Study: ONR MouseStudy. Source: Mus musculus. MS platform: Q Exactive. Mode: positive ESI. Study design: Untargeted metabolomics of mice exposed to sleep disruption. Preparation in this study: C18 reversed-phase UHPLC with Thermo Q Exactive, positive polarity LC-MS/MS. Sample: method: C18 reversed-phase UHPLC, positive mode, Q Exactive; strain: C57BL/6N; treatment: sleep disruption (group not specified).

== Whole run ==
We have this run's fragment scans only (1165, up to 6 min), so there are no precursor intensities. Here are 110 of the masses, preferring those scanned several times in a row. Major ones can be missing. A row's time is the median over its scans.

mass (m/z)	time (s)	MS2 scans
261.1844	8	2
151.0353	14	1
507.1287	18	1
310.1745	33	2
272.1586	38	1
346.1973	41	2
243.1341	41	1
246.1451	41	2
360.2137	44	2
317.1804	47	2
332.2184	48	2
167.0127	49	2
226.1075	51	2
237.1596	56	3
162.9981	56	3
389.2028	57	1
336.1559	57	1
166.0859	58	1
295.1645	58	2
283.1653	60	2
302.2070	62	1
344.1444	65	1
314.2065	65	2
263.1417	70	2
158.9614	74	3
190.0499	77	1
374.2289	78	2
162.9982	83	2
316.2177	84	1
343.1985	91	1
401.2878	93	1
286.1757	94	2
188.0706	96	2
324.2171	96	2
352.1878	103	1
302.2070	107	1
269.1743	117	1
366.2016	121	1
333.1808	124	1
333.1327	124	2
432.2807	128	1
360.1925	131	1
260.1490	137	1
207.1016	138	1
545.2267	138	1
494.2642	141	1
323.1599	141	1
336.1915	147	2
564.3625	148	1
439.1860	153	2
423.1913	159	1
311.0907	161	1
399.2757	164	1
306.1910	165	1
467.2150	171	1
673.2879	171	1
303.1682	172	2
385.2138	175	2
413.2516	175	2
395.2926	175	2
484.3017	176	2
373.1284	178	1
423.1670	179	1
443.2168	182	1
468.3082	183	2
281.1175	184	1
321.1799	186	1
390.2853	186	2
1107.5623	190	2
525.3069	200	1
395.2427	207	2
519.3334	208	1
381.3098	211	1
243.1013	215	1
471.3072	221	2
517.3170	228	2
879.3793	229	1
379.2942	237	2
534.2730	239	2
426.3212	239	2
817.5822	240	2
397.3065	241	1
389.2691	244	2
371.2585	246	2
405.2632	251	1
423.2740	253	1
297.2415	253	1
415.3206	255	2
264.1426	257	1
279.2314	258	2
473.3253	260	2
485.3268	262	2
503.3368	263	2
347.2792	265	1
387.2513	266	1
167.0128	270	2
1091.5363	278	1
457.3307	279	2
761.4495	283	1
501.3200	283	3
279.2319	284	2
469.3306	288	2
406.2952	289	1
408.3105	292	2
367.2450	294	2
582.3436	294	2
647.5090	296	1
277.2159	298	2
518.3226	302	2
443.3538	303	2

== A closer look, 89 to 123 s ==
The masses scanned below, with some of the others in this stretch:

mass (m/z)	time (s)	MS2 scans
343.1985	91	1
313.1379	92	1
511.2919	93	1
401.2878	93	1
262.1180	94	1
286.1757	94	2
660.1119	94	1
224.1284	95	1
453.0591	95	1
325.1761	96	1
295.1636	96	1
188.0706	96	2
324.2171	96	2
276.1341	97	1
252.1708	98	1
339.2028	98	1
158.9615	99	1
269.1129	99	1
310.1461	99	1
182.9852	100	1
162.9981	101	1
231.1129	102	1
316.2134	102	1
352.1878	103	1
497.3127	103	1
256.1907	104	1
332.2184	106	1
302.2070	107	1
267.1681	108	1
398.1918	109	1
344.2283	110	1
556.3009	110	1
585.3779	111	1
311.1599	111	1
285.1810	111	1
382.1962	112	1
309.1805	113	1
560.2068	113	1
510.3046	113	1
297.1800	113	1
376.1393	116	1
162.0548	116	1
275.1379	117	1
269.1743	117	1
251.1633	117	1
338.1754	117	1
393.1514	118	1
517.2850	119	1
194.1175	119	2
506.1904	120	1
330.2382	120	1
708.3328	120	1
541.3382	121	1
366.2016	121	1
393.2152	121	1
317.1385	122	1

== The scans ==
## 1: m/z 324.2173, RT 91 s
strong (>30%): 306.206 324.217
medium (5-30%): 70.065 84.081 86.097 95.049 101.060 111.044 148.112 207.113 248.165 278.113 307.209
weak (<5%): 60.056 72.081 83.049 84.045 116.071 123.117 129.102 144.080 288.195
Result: Neutral losses: H2O to 306.206. Ion formula probably C18H30NO4+. Estimated probability 0.77.

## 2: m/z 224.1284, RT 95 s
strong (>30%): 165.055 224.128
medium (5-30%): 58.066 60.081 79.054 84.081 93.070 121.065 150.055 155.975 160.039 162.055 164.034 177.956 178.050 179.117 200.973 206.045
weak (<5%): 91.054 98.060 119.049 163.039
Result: Neutral losses: C3H9N to 165.055. Assigned product ions: 165.055 C9H9O3+, 121.065 C8H9O+, 93.070 C7H9+. Ion formula probably C12H18NO3+. Estimated probability 0.80.

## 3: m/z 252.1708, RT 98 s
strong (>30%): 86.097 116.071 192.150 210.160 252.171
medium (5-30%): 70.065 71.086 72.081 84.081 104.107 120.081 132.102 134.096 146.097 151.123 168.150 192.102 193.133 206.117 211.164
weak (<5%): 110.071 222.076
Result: Fragments: 210.160 C11H20N3O+, 116.071 C5H10NO2+, 86.097 C5H12N+. Likely formula C13H21N3O2 ([M+H]+, ion C13H22N3O2+). Estimated probability 0.77.

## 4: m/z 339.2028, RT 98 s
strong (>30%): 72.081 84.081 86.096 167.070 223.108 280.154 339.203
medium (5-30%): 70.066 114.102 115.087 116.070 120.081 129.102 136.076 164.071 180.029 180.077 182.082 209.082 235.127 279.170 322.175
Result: Likely formula C16H26N4O4 ([M+H]+, ion C16H27N4O4+). Estimated probability 0.89.
Chance of each structure for C16H26N4O4 [M+H]+: COc1cc(CCC(=O)NCCCCN=C(N)N)cc(OC)c1O (in silico) 0.12 | something else 0.88

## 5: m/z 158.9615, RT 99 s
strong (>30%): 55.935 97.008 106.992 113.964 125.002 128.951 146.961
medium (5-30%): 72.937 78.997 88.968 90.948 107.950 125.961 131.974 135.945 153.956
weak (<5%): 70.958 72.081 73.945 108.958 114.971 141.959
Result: Reads as salt cluster ion. Estimated probability 0.80.

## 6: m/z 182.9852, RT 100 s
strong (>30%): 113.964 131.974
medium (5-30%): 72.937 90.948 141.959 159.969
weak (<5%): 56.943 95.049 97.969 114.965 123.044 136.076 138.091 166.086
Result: Reads as inorganic or metal-containing ion. Estimated probability 0.80.

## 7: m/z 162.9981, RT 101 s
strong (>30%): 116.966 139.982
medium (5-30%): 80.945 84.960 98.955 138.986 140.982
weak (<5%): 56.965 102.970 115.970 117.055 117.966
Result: Reads as inorganic or metal-containing ion. Estimated probability 0.80.

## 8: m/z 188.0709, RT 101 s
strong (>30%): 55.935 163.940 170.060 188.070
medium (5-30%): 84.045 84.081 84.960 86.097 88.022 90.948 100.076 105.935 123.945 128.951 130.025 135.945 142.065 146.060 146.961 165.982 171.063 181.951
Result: Neutral losses: H2O to 170.060, C2H2O to 146.060, CH2O2 to 142.065. Fragments: 170.060 C11H8NO+, 146.060 C9H8NO+, 142.065 C10H8N+, 84.045 C4H6NO+. Composition C11H10NO2+; not identified further. May be an in-source fragment. Some main peaks are unassigned, so the spectrum may be mixed.

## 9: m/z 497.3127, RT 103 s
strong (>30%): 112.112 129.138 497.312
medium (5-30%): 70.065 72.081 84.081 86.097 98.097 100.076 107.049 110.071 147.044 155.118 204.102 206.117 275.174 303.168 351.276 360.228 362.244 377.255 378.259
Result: Likely formula C28H40N4O4 ([M+H]+, ion C28H41N4O4+). Estimated probability 0.92.
Chance of each structure for C28H40N4O4 [M+H]+: O=C1CC(c2ccc(O)cc2)NCCCNCCCCN(C(=O)CCc2ccc(O)cc2)CCCN1 (in silico) 0.20 | something else 0.80

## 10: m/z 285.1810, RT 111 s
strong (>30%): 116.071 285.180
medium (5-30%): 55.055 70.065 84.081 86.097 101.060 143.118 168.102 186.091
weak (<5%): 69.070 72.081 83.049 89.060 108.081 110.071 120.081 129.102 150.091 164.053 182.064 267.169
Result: Assigned product ions: 186.091 C12H12NO+, 116.071 C5H10NO2+, 101.060 C5H9O2+, 86.097 C5H12N+. Ion formula probably C14H25N2O4+. Estimated probability 0.59.

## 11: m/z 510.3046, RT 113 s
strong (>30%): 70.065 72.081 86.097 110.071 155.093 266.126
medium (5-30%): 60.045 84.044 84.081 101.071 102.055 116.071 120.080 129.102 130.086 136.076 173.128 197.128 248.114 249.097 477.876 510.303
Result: Low-mass fragments fit 155.093 C6H11N4O+, 110.071 C5H8N3+, 86.097 C5H12N+, 72.081 C4H10N+, 70.065 C4H8N+. Formula: undetermined. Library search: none.

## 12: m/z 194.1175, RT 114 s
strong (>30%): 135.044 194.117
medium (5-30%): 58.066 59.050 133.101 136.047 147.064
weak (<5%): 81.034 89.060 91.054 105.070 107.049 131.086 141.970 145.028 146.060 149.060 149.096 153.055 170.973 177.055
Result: Neutral losses: C3H9N to 135.044. Likely formula C11H15NO2 ([M+H]+, ion C11H16NO2+). Estimated probability 0.80.

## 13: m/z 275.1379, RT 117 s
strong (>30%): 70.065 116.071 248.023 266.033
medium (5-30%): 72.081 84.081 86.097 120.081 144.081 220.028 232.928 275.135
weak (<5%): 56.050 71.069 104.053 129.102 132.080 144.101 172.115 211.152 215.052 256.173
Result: Likely formula C15H18N2O3 ([M+H]+, ion C15H19N2O3+). This scan alone may not settle the call. Estimated probability 0.81.

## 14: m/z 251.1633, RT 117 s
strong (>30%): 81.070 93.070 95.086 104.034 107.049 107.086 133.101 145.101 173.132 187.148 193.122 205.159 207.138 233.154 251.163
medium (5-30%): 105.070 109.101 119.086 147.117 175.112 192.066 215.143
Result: Neutral losses: H2O to 233.154, 2 H2O to 215.143, CH2O2 to 205.159, CH2O2 + H2O to 187.148. Low-mass fragments fit 173.132 C13H17+, 133.101 C10H13+, 107.086 C8H11+, 107.049 C7H7O+, 95.086 C7H11+. Formula: undetermined. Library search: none.

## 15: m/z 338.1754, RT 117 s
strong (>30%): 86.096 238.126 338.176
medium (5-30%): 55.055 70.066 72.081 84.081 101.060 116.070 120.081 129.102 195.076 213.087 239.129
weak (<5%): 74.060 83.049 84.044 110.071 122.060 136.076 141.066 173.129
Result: Ion formula probably C13H28N3O5S+. This ion alone may not settle the call. Estimated probability 0.60.

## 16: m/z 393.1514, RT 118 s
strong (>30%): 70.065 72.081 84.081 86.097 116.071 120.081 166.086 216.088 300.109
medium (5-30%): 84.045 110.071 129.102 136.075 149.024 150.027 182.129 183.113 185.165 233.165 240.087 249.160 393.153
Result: Tentatively COC(=O)NC(C(=O)OC)C(O)Cc1c(C)nc2n(C)c3nc[nH]c3c(=O)n12 (C16H20N6O6, [M+H]+). Estimated probability 0.51.
Chance of each structure for C16H20N6O6 [M+H]+: COC(=O)NC(C(=O)OC)C(O)Cc1c(C)nc2n(C)c3nc[nH]c3c(=O)n12 0.51 | something else 0.49

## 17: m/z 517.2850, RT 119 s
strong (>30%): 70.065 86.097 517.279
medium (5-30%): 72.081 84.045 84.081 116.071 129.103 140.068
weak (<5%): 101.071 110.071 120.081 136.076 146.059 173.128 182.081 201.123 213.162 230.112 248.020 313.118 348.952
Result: Low-mass fragments fit 116.071 C5H10NO2+, 86.097 C5H12N+, 84.081 C5H10N+, 72.081 C4H10N+, 70.065 C4H8N+. Formula: undetermined. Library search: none.

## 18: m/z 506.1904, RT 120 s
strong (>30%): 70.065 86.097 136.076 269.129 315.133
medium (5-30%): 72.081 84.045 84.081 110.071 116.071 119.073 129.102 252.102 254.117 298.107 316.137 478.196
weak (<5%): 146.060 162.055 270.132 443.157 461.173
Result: Likely formula C27H27N3O7 ([M+H]+, ion C27H28N3O7+). This scan alone may not settle the call. Estimated probability 0.80.

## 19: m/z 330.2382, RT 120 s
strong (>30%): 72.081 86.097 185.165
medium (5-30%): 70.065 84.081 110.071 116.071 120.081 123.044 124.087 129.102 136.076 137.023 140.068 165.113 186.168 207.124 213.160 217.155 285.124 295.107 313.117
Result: Likely formula C16H31N3O4 ([M+H]+, ion C16H32N3O4+). Estimated probability 0.95.
Chance of each structure for C16H31N3O4 [M+H]+: Leu-Val-Val, CC(C)CC(N)C(=O)NC(C(=O)NC(C(=O)O)C(C)C)C(C)C 0.11 | Ile-Val-Val, CCC(C)C(N)C(=O)NC(C(=O)NC(C(=O)O)C(C)C)C(C)C 0.05 | Val-Ile-Val, CCC(C)C(NC(=O)C(N)C(C)C)C(=O)NC(C(=O)O)C(C)C 0.05 | Val-Leu-Val, CC(C)CC(NC(=O)C(N)C(C)C)C(=O)NC(C(=O)O)C(C)C 0.03 | something else 0.76

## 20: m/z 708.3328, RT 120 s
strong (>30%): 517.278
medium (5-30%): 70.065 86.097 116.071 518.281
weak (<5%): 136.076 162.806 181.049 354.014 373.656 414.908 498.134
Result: Low-mass fragments fit 116.071 C5H10NO2+, 86.097 C5H12N+, 70.065 C4H8N+. Formula: undetermined. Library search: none.

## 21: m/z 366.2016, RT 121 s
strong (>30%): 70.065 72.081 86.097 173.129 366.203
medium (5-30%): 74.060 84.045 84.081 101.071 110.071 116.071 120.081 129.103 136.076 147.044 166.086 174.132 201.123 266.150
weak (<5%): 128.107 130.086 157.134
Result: Tentatively Thr-Val-Phe, CC(C)C(NC(=O)C(N)C(C)O)C(=O)NC(Cc1ccccc1)C(=O)O or a related isomer (C18H27N3O5, [M+H]+). Estimated probability 0.58. Class: Polypeptides.

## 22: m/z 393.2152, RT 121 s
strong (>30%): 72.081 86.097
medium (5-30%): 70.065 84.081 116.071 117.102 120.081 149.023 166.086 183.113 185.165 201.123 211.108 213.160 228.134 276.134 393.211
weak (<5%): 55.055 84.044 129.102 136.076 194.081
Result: Assigned product ions: 86.097 C5H12N+, 72.081 C4H10N+. [M+H]+ of C19H28N4O5; probably Val-Gln-Phe, CC(C)C(N)C(=O)NC(CCC(N)=O)C(=O)NC(Cc1ccccc1)C(=O)O or a near isomer. Estimated probability 0.73. Class: Polypeptides.

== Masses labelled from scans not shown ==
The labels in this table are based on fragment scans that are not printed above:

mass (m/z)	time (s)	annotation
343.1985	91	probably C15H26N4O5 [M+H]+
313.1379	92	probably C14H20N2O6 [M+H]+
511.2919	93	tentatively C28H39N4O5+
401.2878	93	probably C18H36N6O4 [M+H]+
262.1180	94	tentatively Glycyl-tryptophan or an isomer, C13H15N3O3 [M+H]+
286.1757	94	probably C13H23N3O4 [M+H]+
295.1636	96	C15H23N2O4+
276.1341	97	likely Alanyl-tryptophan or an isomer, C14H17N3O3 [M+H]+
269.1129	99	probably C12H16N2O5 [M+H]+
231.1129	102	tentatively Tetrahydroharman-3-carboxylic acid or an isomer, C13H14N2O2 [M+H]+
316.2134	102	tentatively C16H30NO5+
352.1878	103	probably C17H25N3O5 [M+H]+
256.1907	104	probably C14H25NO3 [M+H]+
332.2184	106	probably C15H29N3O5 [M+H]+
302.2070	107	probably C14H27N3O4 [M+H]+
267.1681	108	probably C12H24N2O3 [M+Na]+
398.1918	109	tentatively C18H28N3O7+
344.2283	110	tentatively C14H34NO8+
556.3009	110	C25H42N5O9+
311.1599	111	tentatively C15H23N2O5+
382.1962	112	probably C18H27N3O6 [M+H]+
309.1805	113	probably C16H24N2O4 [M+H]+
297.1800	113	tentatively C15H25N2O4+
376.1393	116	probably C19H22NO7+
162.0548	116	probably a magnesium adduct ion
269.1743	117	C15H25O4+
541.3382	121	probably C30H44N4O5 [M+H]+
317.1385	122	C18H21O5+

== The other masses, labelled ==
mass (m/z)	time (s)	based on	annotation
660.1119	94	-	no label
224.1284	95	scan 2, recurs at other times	tentatively C12H18NO3+ (perhaps background, or a peak's tail)
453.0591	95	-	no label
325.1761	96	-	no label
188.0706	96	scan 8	probably C11H10NO2+ (the spectrum may be mixed)
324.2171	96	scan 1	tentatively C18H30NO4+
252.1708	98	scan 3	probably C13H21N3O2 [M+H]+
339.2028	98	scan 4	probably C16H26N4O4 [M+H]+
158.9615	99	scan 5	probably a salt cluster ion
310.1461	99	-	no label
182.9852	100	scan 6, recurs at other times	probably an inorganic or metal-containing ion (perhaps background, or a peak's tail)
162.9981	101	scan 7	probably an inorganic or metal-containing ion
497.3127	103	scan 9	probably C28H40N4O4 [M+H]+
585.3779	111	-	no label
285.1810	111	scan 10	tentatively C14H25N2O4+
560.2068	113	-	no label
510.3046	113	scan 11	no label
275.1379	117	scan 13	probably C15H18N2O3 [M+H]+
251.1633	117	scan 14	no label
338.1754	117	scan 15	tentatively C13H28N3O5S+
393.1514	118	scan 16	tentatively COC(=O)NC(C(=O)OC)C(O)Cc1c(C)nc2n(C)c3nc[nH]c3c(=O)n12, C16H20N6O6 [M+H]+
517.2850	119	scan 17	no label
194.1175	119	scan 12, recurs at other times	probably C11H15NO2 [M+H]+ (perhaps background, or a peak's tail)
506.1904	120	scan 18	probably C27H27N3O7 [M+H]+
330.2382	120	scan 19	probably C16H31N3O4 [M+H]+
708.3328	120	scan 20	no label
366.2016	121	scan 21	tentatively Thr-Val-Phe or an isomer, C18H27N3O5 [M+H]+
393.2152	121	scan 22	likely Val-Gln-Phe or an isomer, C19H28N4O5 [M+H]+